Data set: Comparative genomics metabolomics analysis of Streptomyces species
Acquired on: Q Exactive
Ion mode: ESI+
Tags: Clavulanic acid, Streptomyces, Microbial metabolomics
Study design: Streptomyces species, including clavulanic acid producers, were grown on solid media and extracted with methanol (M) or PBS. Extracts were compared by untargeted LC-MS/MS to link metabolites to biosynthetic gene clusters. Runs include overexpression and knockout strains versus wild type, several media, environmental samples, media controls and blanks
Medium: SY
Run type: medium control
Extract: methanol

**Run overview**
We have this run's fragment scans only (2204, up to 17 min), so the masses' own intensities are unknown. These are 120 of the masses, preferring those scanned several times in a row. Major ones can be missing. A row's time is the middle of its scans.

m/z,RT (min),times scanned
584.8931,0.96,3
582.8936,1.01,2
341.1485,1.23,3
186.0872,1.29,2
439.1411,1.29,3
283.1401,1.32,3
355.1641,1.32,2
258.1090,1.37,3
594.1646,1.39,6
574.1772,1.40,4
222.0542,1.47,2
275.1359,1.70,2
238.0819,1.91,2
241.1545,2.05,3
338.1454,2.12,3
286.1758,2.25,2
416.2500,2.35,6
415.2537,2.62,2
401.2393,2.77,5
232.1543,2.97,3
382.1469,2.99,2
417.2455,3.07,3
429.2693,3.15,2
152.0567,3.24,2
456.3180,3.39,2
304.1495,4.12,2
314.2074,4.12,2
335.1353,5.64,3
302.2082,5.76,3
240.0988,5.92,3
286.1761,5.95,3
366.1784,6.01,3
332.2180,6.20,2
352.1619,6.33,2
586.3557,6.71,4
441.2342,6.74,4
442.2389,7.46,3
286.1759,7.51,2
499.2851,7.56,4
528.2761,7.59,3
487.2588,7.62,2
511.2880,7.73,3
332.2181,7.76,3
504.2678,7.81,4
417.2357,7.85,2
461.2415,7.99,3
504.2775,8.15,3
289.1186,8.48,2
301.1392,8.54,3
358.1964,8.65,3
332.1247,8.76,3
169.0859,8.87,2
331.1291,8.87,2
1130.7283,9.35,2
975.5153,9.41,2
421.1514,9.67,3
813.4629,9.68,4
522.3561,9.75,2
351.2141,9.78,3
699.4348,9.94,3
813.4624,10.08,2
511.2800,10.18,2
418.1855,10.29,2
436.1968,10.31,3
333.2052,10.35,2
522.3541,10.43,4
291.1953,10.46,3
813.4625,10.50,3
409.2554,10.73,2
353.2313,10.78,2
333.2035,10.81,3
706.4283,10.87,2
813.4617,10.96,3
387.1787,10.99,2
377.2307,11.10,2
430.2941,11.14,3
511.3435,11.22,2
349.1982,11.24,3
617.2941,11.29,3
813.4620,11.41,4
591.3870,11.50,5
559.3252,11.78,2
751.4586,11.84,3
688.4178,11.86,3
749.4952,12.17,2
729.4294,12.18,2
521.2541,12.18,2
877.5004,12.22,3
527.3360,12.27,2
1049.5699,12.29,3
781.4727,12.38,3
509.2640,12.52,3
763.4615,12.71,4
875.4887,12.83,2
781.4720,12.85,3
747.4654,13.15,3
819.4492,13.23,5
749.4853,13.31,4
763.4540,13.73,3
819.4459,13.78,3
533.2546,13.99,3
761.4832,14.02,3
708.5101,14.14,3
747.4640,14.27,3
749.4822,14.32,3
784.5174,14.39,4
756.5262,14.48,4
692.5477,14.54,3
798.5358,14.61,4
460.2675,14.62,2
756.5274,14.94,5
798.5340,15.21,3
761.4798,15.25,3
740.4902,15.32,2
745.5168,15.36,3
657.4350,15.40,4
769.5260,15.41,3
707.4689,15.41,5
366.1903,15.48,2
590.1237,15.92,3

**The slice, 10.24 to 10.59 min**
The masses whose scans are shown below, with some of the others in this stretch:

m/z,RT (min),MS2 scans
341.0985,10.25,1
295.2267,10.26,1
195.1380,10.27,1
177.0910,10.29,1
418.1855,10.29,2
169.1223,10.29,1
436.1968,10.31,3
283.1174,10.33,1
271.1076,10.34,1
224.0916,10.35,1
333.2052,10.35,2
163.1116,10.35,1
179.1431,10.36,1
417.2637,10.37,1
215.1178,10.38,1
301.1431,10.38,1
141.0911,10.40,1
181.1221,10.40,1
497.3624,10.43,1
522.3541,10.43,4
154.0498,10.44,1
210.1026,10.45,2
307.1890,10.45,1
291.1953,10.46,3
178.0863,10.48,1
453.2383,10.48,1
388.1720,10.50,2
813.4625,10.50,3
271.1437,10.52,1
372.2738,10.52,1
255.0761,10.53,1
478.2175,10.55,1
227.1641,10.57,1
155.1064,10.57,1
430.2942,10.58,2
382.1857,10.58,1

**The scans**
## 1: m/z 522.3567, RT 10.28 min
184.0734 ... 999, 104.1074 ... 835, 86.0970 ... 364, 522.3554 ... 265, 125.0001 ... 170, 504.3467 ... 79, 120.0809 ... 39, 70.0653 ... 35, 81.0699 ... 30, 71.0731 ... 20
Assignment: Level 3: LPC 18:1 | C26H52NO7P | [M+H]+. The chain is known only by its carbons and double bonds.
Peaks:
  m/z 86.0970 C5H12N+
  m/z 104.1074 C5H14NO+
  m/z 125.0001 C2H6O4P+
  m/z 184.0734 C5H15NO4P+
  m/z 504.3467 C26H51NO6P+ (loss of H2O)
  m/z 522.3554 precursor

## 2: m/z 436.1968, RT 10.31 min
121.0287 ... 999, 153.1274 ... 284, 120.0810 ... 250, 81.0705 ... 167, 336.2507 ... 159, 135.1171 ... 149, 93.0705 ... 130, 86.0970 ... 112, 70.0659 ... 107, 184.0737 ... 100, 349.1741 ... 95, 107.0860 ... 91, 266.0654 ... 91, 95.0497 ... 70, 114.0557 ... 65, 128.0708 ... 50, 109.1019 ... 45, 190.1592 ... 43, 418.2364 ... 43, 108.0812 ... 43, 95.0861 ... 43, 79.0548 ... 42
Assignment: Composition C22H30NO8+; not identified further. (p = 0.95).
Peaks:
  m/z 70.0659 C4H8N+
  m/z 79.0548 C6H7+
  m/z 81.0705 C6H9+
  m/z 86.0970 C5H12N+
  m/z 93.0705 C7H9+
  m/z 95.0497 C6H7O+
  m/z 95.0861 C7H11+
  m/z 107.0860 C8H11+
  m/z 108.0812 C7H10N+
  m/z 109.1019 C8H13+
  m/z 114.0557 C5H8NO2+
  m/z 120.0810 C8H10N+
  m/z 121.0287 C7H5O2+
  m/z 128.0708 C6H10NO2+
  m/z 135.1171 C10H15+
  m/z 153.1274 C10H17O+
  m/z 190.1592 C13H20N+
  m/z 266.0654 C12H12NO6+

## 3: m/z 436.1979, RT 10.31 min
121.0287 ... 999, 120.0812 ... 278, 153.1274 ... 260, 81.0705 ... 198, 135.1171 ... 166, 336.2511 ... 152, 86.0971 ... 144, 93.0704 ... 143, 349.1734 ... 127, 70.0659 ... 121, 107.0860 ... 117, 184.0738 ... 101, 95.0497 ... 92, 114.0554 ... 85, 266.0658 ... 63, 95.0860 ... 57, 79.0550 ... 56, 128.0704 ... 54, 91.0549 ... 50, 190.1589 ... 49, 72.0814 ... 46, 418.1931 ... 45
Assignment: Low-mass fragments fit 153.1274 C10H17O+, 135.1171 C10H15+, 120.0812 C8H10N+, 114.0554 C5H8NO2+, 107.0860 C8H11+, 95.0860 C7H11+, 95.0497 C6H7O+, 93.0704 C7H9+, 86.0971 C5H12N+, 81.0705 C6H9+, 70.0659 C4H8N+. Often a marker: 120.0812 (phenylalanine immonium); isomers are possible. Formula candidates: C22H30NO8+ 0.21. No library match.

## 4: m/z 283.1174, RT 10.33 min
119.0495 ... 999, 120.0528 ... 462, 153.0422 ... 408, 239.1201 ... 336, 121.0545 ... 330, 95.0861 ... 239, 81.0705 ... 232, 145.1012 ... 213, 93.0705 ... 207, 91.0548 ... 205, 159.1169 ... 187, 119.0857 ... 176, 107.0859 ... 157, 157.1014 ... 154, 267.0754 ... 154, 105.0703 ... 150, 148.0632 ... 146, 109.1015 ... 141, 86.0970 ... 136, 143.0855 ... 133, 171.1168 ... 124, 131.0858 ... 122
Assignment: Mass differences fit C6H8O6 to 107.0859. Low-mass fragments fit 145.1012 C11H13+, 143.0855 C11H11+, 131.0858 C10H11+, 119.0857 C9H11+, 109.1015 C8H13+, 107.0859 C8H11+, 105.0703 C8H9+, 95.0861 C7H11+, 93.0705 C7H9+, 91.0548 C7H7+, 86.0970 C5H12N+, 81.0705 C6H9+. Often a marker: 91.0548 (benzyl or tropylium); isomers are possible. No confident formula. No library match.

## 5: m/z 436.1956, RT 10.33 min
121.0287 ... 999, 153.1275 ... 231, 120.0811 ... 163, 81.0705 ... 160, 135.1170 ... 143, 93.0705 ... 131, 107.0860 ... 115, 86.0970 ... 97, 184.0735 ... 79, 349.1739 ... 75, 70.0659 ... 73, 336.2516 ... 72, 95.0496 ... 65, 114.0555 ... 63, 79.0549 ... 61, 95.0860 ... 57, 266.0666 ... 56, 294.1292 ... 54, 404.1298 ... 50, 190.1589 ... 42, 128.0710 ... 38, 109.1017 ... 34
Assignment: Ion C22H30NO8+, likely [M+H]+ of C22H29NO8; structure open. (p = 0.70). Likely class: Carboxylic acids and derivatives.
Peaks:
  m/z 70.0659 C4H8N+
  m/z 79.0549 C6H7+
  m/z 81.0705 C6H9+
  m/z 86.0970 C5H12N+
  m/z 93.0705 C7H9+
  m/z 95.0496 C6H7O+
  m/z 95.0860 C7H11+
  m/z 107.0860 C8H11+
  m/z 114.0555 C5H8NO2+
  m/z 120.0811 C8H10N+
  m/z 121.0287 C7H5O2+
  m/z 135.1170 C10H15+
  m/z 153.1275 C10H17O+
  m/z 190.1589 C13H20N+
  m/z 266.0666 C12H12NO6+

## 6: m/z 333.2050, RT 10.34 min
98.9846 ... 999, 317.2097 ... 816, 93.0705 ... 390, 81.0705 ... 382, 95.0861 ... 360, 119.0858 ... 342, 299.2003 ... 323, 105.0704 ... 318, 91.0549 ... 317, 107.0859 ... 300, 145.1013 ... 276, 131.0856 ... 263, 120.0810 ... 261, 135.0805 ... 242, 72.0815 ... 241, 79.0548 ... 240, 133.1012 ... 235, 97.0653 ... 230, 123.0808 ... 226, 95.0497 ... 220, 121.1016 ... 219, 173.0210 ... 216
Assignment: Low-mass fragments fit 145.1013 C11H13+, 135.0805 C9H11O+, 133.1012 C10H13+, 131.0856 C10H11+, 123.0808 C8H11O+, 121.1016 C9H13+, 120.0810 C8H10N+, 119.0858 C9H11+, 107.0859 C8H11+, 105.0704 C8H9+, 97.0653 C6H9O+, 95.0861 C7H11+, 95.0497 C6H7O+, 93.0705 C7H9+, 91.0549 C7H7+, 81.0705 C6H9+, 79.0548 C6H7+, 72.0815 C4H10N+. Often a marker: 120.0810 (phenylalanine immonium), 91.0549 (benzyl or tropylium); isomers are possible. No confident formula. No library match.

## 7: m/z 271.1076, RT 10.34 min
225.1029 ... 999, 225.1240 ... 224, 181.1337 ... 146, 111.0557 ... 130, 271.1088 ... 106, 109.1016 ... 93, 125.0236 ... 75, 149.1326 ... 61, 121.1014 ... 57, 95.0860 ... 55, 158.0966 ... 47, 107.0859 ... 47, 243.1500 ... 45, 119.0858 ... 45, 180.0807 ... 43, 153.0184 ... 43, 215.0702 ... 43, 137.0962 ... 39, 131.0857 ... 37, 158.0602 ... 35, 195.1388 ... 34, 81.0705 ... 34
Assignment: Mass differences fit CH2O2 to 225.1029. Formula candidates: C15H15N2O3+ 0.88. If right, neutral C15H14N2O3, [M+H]+. Assuming C15H15N2O3+: fragments: 225.1029 C14H13N2O+, 215.0702 C13H11O3+, 180.0807 C13H10N+, 158.0966 C11H12N+, 125.0236 C6H5O3+, 119.0858 C9H11+, 111.0557 C5H7N2O+, 107.0859 C8H11+, 95.0860 C7H11+. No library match.

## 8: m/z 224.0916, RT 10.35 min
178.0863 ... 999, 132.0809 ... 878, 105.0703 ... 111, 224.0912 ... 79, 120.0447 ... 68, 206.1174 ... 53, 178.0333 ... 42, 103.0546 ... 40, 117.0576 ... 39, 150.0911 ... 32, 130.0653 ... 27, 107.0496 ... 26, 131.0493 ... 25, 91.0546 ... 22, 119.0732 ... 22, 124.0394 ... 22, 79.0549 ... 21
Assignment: Ion C11H14NO4+, likely [M+H]+ of C11H13NO4; structure open. (p = 0.98). Likely class: Carboxylic acids and derivatives.
Structure candidates for C11H13NO4 [M+H]+, most likely first:
  2-(carboxymethylamino)-3-phenylpropanoic acid, O=C(O)CNC(Cc1ccccc1)C(=O)O (38%)
  something else (62%)
Peaks:
  m/z 105.0703 C8H9+
  m/z 120.0447 C7H6NO+
  m/z 132.0809 C9H10N+ (loss of C2H4O4)
  m/z 178.0863 C10H12NO2+ (loss of CH2O2)
  m/z 224.0912 precursor

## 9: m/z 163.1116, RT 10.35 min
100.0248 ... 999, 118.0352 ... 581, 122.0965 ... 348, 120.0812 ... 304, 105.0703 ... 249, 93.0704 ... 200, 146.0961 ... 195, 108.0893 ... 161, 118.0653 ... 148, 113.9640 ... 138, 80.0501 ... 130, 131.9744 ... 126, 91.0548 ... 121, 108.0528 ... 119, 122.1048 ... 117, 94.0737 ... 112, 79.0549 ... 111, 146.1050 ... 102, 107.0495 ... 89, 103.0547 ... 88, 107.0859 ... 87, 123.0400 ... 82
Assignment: Low-mass fragments fit 122.0965 C8H12N+, 120.0812 C8H10N+, 118.0653 C8H8N+, 107.0859 C8H11+, 107.0495 C7H7O+, 105.0703 C8H9+, 103.0547 C8H7+, 93.0704 C7H9+, 91.0548 C7H7+, 79.0549 C6H7+. Often a marker: 120.0812 (phenylalanine immonium); isomers are possible. No confident formula. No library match.

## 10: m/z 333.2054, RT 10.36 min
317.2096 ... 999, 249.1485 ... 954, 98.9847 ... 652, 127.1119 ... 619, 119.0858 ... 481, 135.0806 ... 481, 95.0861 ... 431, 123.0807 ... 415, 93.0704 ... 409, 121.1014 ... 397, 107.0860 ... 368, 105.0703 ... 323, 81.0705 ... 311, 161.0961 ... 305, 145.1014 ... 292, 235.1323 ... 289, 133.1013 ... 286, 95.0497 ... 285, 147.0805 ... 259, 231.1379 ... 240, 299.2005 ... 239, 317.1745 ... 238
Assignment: Low-mass fragments fit 145.1014 C11H13+, 135.0806 C9H11O+, 133.1013 C10H13+, 127.1119 C8H15O+, 123.0807 C8H11O+, 121.1014 C9H13+, 119.0858 C9H11+, 107.0860 C8H11+, 105.0703 C8H9+, 95.0861 C7H11+, 95.0497 C6H7O+, 93.0704 C7H9+, 81.0705 C6H9+. No confident formula. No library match.

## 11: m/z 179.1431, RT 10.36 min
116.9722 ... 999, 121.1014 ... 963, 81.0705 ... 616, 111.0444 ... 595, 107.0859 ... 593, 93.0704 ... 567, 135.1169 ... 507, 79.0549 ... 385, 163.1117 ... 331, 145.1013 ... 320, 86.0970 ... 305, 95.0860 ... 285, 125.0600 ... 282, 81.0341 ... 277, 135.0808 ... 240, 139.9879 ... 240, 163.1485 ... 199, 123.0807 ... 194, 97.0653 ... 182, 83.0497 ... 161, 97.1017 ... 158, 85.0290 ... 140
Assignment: Mass differences fit C4H8 to 123.0807. Low-mass fragments fit 163.1485 C12H19+, 163.1117 C11H15O+, 135.1169 C10H15+, 135.0808 C9H11O+, 123.0807 C8H11O+, 121.1014 C9H13+, 107.0859 C8H11+, 97.1017 C7H13+, 97.0653 C6H9O+, 95.0860 C7H11+, 93.0704 C7H9+, 83.0497 C5H7O+, 81.0705 C6H9+, 81.0341 C5H5O+, 79.0549 C6H7+. No confident formula. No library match.

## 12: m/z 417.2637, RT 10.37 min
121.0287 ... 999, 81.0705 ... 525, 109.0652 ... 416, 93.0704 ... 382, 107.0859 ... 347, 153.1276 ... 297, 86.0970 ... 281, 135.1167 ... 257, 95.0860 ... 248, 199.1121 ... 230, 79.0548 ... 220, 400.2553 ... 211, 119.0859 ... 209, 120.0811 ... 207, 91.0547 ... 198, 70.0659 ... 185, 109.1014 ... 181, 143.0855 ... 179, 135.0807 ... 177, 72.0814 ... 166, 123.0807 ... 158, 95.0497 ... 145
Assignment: Low-mass fragments fit 153.1276 C10H17O+, 143.0855 C11H11+, 135.1167 C10H15+, 135.0807 C9H11O+, 123.0807 C8H11O+, 120.0811 C8H10N+, 119.0859 C9H11+, 109.1014 C8H13+, 109.0652 C7H9O+, 107.0859 C8H11+, 95.0860 C7H11+, 95.0497 C6H7O+, 93.0704 C7H9+, 91.0547 C7H7+, 86.0970 C5H12N+, 81.0705 C6H9+, 79.0548 C6H7+, 72.0814 C4H10N+, 70.0659 C4H8N+. Often a marker: 120.0811 (phenylalanine immonium), 91.0547 (benzyl or tropylium), 70.0659 (proline immonium); isomers are possible. No confident formula. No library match.

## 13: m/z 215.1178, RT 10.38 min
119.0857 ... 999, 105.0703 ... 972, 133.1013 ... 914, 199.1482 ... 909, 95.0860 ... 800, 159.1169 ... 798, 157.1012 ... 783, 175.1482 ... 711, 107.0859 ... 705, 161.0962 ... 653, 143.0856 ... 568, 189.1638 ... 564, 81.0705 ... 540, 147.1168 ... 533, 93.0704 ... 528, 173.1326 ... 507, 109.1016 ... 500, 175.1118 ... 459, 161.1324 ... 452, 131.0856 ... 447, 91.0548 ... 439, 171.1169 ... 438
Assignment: Ion formula probably C13H15N2O+. (p = 0.63).
Peaks:
  m/z 81.0705 C6H9+
  m/z 91.0548 C7H7+
  m/z 93.0704 C7H9+
  m/z 95.0860 C7H11+
  m/z 105.0703 C8H9+
  m/z 107.0859 C8H11+
  m/z 119.0857 C9H11+ (loss of C4H4N2O)
  m/z 131.0856 C10H11+ (loss of C3H4N2O)
  m/z 133.1013 C10H13+ (loss of C3H2N2O)
  m/z 143.0856 C11H11+ (loss of C2H4N2O)
  m/z 147.1168 C11H15+ (loss of C2N2O)
  m/z 157.1012 C12H13+ (loss of CH2N2O)
  m/z 159.1169 C12H15+ (loss of CN2O)
  m/z 161.0962 C11H13O+ (loss of C2H2N2)
  m/z 175.1118 C12H15O+ (loss of CN2)

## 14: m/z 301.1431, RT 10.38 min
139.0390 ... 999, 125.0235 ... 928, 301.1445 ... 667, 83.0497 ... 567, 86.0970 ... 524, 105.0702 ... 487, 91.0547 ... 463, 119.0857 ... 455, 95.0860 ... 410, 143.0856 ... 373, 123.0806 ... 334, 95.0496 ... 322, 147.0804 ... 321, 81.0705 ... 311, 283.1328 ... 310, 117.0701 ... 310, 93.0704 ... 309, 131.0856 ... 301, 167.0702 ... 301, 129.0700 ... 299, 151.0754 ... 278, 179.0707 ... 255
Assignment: Mass differences fit H2O to 283.1328. Low-mass fragments fit 143.0856 C11H11+, 139.0390 C7H7O3+, 131.0856 C10H11+, 129.0700 C10H9+, 125.0235 C6H5O3+, 123.0806 C8H11O+, 119.0857 C9H11+, 117.0701 C9H9+, 105.0702 C8H9+, 95.0860 C7H11+, 95.0496 C6H7O+, 93.0704 C7H9+, 91.0547 C7H7+, 86.0970 C5H12N+, 83.0497 C5H7O+, 81.0705 C6H9+. Often a marker: 91.0547 (benzyl or tropylium), 86.0970 (leucine or isoleucine immonium); isomers are possible. No confident formula. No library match.

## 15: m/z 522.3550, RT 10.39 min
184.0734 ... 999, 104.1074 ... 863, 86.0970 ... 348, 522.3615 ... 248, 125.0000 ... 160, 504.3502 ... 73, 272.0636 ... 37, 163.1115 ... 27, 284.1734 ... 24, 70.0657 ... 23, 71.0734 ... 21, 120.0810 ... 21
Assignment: Lipid: LPC 18:1 (C26H52NO7P, [M+H]+). Double-bond position and branching are not determined.
Peaks:
  m/z 86.0970 C5H12N+
  m/z 104.1074 C5H14NO+
  m/z 125.0000 C2H6O4P+
  m/z 184.0734 C5H15NO4P+
  m/z 522.3615 precursor

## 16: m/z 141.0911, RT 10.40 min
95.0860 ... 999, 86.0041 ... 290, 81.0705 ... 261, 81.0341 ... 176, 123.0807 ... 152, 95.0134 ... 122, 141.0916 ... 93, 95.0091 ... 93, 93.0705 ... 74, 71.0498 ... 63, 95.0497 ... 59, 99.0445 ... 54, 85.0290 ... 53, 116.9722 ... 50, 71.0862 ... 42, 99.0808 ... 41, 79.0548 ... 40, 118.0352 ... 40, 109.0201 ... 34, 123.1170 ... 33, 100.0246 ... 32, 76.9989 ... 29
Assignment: Composition C8H13O2+; not identified further. (p = 1.00).
Peaks:
  m/z 71.0498 C4H7O+ (loss of C4H6O)
  m/z 71.0862 C5H11+ (loss of C3H2O2)
  m/z 79.0548 C6H7+ (loss of C2H6O2)
  m/z 81.0341 C5H5O+ (loss of C3H8O)
  m/z 81.0705 C6H9+ (loss of C2H4O2)
  m/z 85.0290 C4H5O2+ (loss of C4H8)
  m/z 93.0705 C7H9+ (loss of CH4O2)
  m/z 95.0497 C6H7O+ (loss of C2H6O)
  m/z 95.0860 C7H11+ (loss of CH2O2)
  m/z 99.0445 C5H7O2+ (loss of C3H6)
  m/z 99.0808 C6H11O+ (loss of C2H2O)
  m/z 123.0807 C8H11O+ (loss of H2O)
  m/z 141.0916 precursor

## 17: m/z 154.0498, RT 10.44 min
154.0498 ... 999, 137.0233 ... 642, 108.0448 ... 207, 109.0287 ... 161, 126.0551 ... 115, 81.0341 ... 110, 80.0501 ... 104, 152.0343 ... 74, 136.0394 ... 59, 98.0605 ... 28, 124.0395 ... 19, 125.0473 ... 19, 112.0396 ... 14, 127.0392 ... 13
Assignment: Composition C7H8NO3+; not identified further. (p = 1.00).
Peaks:
  m/z 80.0501 C5H6N+ (loss of C2H2O3)
  m/z 81.0341 C5H5O+ (loss of C2H3NO2)
  m/z 98.0605 C5H8NO+ (loss of C2O2)
  m/z 108.0448 C6H6NO+ (loss of CH2O2)
  m/z 109.0287 C6H5O2+ (loss of CH3NO)
  m/z 126.0551 C6H8NO2+ (loss of CO)
  m/z 136.0394 C7H6NO2+ (loss of H2O)
  m/z 137.0233 C7H5O3+ (loss of NH3)
  m/z 154.0498 precursor

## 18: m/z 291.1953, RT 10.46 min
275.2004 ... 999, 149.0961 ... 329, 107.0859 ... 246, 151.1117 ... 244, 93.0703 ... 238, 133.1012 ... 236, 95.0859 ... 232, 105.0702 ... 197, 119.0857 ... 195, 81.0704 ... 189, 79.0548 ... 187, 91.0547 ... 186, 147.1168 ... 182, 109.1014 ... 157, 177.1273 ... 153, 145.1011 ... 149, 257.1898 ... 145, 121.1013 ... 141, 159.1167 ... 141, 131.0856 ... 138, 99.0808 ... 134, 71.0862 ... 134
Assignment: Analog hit: FA 18:2;O3 | [M+H-2H2O]+ | delta -2.0157 | -H2. That gives C18H27O3+. Treat the relationship as a lead only.
Peaks:
  m/z 79.0548 C6H7+
  m/z 81.0704 C6H9+
  m/z 91.0547 C7H7+
  m/z 93.0703 C7H9+
  m/z 95.0859 C7H11+
  m/z 105.0702 C8H9+
  m/z 107.0859 C8H11+
  m/z 109.1014 C8H13+
  m/z 119.0857 C9H11+
  m/z 121.1013 C9H13+
  m/z 131.0856 C10H11+
  m/z 133.1012 C10H13+
  m/z 145.1011 C11H13+
  m/z 147.1168 C11H15+
  m/z 149.0961 C10H13O+
  m/z 151.1117 C10H15O+
  m/z 159.1167 C12H15+

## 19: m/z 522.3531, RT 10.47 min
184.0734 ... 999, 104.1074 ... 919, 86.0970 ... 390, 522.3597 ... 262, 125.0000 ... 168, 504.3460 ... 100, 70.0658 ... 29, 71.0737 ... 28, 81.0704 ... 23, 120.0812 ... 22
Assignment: LPC 18:1, C26H52NO7P, [M+H]+; lysophosphatidylcholine by its class-specific fragments. Double-bond position and branching are not determined.
Peaks:
  m/z 86.0970 C5H12N+
  m/z 104.1074 C5H14NO+
  m/z 125.0000 C2H6O4P+
  m/z 184.0734 C5H15NO4P+
  m/z 504.3460 C26H51NO6P+ (loss of H2O)
  m/z 522.3597 precursor

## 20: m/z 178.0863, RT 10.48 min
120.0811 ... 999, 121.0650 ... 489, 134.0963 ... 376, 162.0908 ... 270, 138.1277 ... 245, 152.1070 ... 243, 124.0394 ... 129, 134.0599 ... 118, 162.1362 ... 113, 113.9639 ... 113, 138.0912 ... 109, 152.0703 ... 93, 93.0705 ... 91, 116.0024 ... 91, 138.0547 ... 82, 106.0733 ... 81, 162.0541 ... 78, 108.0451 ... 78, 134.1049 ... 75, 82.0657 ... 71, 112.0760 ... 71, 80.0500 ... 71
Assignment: Composition C10H12NO2+; not identified further. (p = 0.99).
Structure candidates, most likely first:
  3,4-Methylenedioxy-N-hydroxyamphetamine, CC(Cc1ccc2c(c1)OCO2)NO as [M+H-H2O]+ (25%)
  6-hydroxy-3,4-dihydro-1H-isoquinoline-2-carbaldehyde, O=CN1CCc2cc(O)ccc2C1 as [M+H]+ (3%)
  something else (72%)
Peaks:
  m/z 80.0500 C5H6N+ (loss of C5H6O2)
  m/z 82.0657 C5H8N+ (loss of C5H4O2)
  m/z 93.0705 C7H9+ (loss of C3H3NO2)
  m/z 108.0451 C6H6NO+ (loss of C4H6O)
  m/z 112.0760 C6H10NO+ (loss of C4H2O)
  m/z 120.0811 C8H10N+ (loss of C2H2O2)
  m/z 121.0650 C8H9O+ (loss of C2H3NO)
  m/z 124.0394 C6H6NO2+ (loss of C4H6)
  m/z 134.0599 C8H8NO+ (loss of C2H4O)
  m/z 134.0963 C9H12N+ (loss of CO2)
  m/z 138.0547 C7H8NO2+ (loss of C3H4)
  m/z 152.0703 C8H10NO2+ (loss of C2H2)

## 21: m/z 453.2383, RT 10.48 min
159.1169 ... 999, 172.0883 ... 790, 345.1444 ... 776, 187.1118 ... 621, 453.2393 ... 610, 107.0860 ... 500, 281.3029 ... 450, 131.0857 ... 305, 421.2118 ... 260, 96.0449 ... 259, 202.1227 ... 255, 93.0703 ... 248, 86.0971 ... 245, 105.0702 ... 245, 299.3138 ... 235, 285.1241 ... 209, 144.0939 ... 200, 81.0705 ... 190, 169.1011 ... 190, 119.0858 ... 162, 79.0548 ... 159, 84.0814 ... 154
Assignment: Composition C26H33N2O5+; not identified further. (p = 0.92).
Peaks:
  m/z 79.0548 C6H7+
  m/z 81.0705 C6H9+
  m/z 84.0814 C5H10N+
  m/z 86.0971 C5H12N+
  m/z 93.0703 C7H9+
  m/z 96.0449 C5H6NO+
  m/z 105.0702 C8H9+
  m/z 107.0860 C8H11+
  m/z 119.0858 C9H11+
  m/z 131.0857 C10H11+
  m/z 144.0939 C11H12+•
  m/z 159.1169 C12H15+
  m/z 169.1011 C13H13+
  m/z 172.0883 C12H12O+•
  m/z 187.1118 C13H15O+
  m/z 202.1227 C13H16NO+
  m/z 285.1241 C16H17N2O3+
  m/z 345.1444 C18H21N2O5+
  m/z 421.2118 C25H29N2O4+ (loss of CH4O)
  m/z 453.2393 precursor

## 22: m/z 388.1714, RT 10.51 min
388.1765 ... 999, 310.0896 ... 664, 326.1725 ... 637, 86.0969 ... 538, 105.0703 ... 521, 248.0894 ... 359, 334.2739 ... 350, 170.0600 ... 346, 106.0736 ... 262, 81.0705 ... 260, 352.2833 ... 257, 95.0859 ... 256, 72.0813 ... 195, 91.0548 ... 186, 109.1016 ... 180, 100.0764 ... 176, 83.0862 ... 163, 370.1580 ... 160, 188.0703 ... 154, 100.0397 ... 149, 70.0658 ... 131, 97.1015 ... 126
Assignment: Low-mass fragments fit 109.1016 C8H13+, 105.0703 C8H9+, 100.0764 C5H10NO+, 100.0397 C4H6NO2+, 97.1015 C7H13+, 95.0859 C7H11+, 91.0548 C7H7+, 86.0969 C5H12N+, 83.0862 C6H11+, 81.0705 C6H9+, 72.0813 C4H10N+, 70.0658 C4H8N+. Often a marker: 91.0548 (benzyl or tropylium), 86.0969 (leucine or isoleucine immonium), 70.0658 (proline immonium); isomers are possible. No confident formula. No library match.

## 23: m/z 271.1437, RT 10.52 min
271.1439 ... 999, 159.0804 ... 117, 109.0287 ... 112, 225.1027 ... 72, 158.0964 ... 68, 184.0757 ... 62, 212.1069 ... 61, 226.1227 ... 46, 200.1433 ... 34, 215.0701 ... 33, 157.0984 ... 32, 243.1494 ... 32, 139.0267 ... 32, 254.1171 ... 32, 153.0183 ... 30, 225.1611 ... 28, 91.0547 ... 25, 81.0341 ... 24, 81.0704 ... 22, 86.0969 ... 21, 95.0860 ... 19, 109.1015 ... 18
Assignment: C16H19N2O2+ fits the precursor's mass; [M+H]+ of C16H18N2O2. Structure not assigned.
Peaks:
  m/z 81.0341 C5H5O+
  m/z 81.0704 C6H9+
  m/z 86.0969 C5H12N+
  m/z 91.0547 C7H7+
  m/z 95.0860 C7H11+
  m/z 109.0287 C6H5O2+
  m/z 109.1015 C8H13+
  m/z 157.0984 C7H13N2O2+
  m/z 158.0964 C11H12N+
  m/z 159.0804 C11H11O+
  m/z 184.0757 C12H10NO+ (loss of C4H9NO)
  m/z 200.1433 C14H18N+ (loss of C2HNO2)
  m/z 212.1069 C14H14NO+ (loss of C2H5NO)
  m/z 225.1027 C14H13N2O+ (loss of C2H6O)
  m/z 226.1227 C15H16NO+ (loss of CH3NO)
  m/z 243.1494 C15H19N2O+ (loss of CO)
  m/z 254.1171 C16H16NO2+ (loss of NH3)
  m/z 271.1439 precursor

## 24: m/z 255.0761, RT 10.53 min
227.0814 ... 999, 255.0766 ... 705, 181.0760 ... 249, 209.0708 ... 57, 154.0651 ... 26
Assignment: Ion C14H11N2O3+, likely [M+H]+ of C14H10N2O3; structure open. (p = 0.98).
Structure candidates for C14H10N2O3 [M+H]+, most likely first:
  9H-Pyrido(3,4-b)indole-3-carboxylic acid, 1-acetyl-, CC(=O)c1nc(C(=O)O)cc2c1[nH]c1ccccc12 (15%)
  O=C(O)c1cc2c([nH]c3ccccc32)c(C=CO)n1 (in silico) (10%)
  something else (75%)
Peaks:
  m/z 181.0760 C12H9N2+ (loss of C2H2O3)
  m/z 209.0708 C13H9N2O+ (loss of CH2O2)
  m/z 227.0814 C13H11N2O2+ (loss of CO)
  m/z 255.0766 precursor

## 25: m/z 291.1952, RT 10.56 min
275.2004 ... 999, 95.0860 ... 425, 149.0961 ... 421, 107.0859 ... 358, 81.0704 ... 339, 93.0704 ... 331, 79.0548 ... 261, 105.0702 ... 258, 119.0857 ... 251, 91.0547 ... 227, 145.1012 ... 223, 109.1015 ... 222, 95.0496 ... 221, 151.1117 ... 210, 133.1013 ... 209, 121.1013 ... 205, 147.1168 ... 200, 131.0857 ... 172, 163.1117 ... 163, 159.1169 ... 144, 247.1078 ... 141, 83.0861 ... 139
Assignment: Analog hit: FA 18:2;O3 | [M+H-2H2O]+ | delta -2.0157 | -H2. Ion formula C18H27O3+. The link is tentative.
Peaks:
  m/z 79.0548 C6H7+
  m/z 81.0704 C6H9+
  m/z 83.0861 C6H11+
  m/z 91.0547 C7H7+
  m/z 93.0704 C7H9+
  m/z 95.0496 C6H7O+
  m/z 95.0860 C7H11+
  m/z 105.0702 C8H9+
  m/z 107.0859 C8H11+
  m/z 109.1015 C8H13+
  m/z 119.0857 C9H11+
  m/z 121.1013 C9H13+
  m/z 131.0857 C10H11+
  m/z 133.1013 C10H13+
  m/z 145.1012 C11H13+
  m/z 147.1168 C11H15+
  m/z 149.0961 C10H13O+
  m/z 151.1117 C10H15O+
  m/z 159.1169 C12H15+
  m/z 163.1117 C11H15O+

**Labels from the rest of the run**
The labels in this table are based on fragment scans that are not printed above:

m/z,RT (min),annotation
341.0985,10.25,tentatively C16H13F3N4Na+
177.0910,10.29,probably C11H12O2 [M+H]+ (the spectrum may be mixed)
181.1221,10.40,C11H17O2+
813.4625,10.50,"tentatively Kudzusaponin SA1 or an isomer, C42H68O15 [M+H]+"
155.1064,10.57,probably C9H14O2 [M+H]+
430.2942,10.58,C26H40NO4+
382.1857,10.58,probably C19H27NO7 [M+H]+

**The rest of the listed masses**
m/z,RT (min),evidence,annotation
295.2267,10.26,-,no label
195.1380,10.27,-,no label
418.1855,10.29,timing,probably [M+H-H2O]+ of the molecule that gives 436.1968 (C22H29NO8)
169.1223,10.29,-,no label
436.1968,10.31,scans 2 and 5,probably C22H29NO8 [M+H]+
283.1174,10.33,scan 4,no label
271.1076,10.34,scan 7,no label
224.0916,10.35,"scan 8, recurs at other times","probably C11H13NO4 [M+H]+ (perhaps background, or a peak's tail)"
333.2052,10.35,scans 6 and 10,no label
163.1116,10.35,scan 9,no label
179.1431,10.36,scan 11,no label
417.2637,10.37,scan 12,no label
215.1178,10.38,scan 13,tentatively C13H15N2O+
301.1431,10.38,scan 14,no label
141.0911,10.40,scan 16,C8H13O2+
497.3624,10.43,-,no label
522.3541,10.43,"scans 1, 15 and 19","LPC 18:1, C26H52NO7P [M+H]+"
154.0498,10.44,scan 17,C7H8NO3+
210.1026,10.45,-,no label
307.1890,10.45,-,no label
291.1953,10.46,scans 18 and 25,C18H27O3+
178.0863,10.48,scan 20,C10H12NO2+
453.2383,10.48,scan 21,C26H33N2O5+
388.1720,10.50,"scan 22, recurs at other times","no label (perhaps background, or a peak's tail)"
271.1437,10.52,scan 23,probably C16H18N2O2 [M+H]+
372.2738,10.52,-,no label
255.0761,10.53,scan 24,probably C14H10N2O3 [M+H]+
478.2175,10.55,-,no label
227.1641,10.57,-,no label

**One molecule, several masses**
- At 10.31 min, 2 masses probably come from one molecule, C22H29NO8: 436.1968 [M+H]+ and 418.1855 [M+H-H2O]+.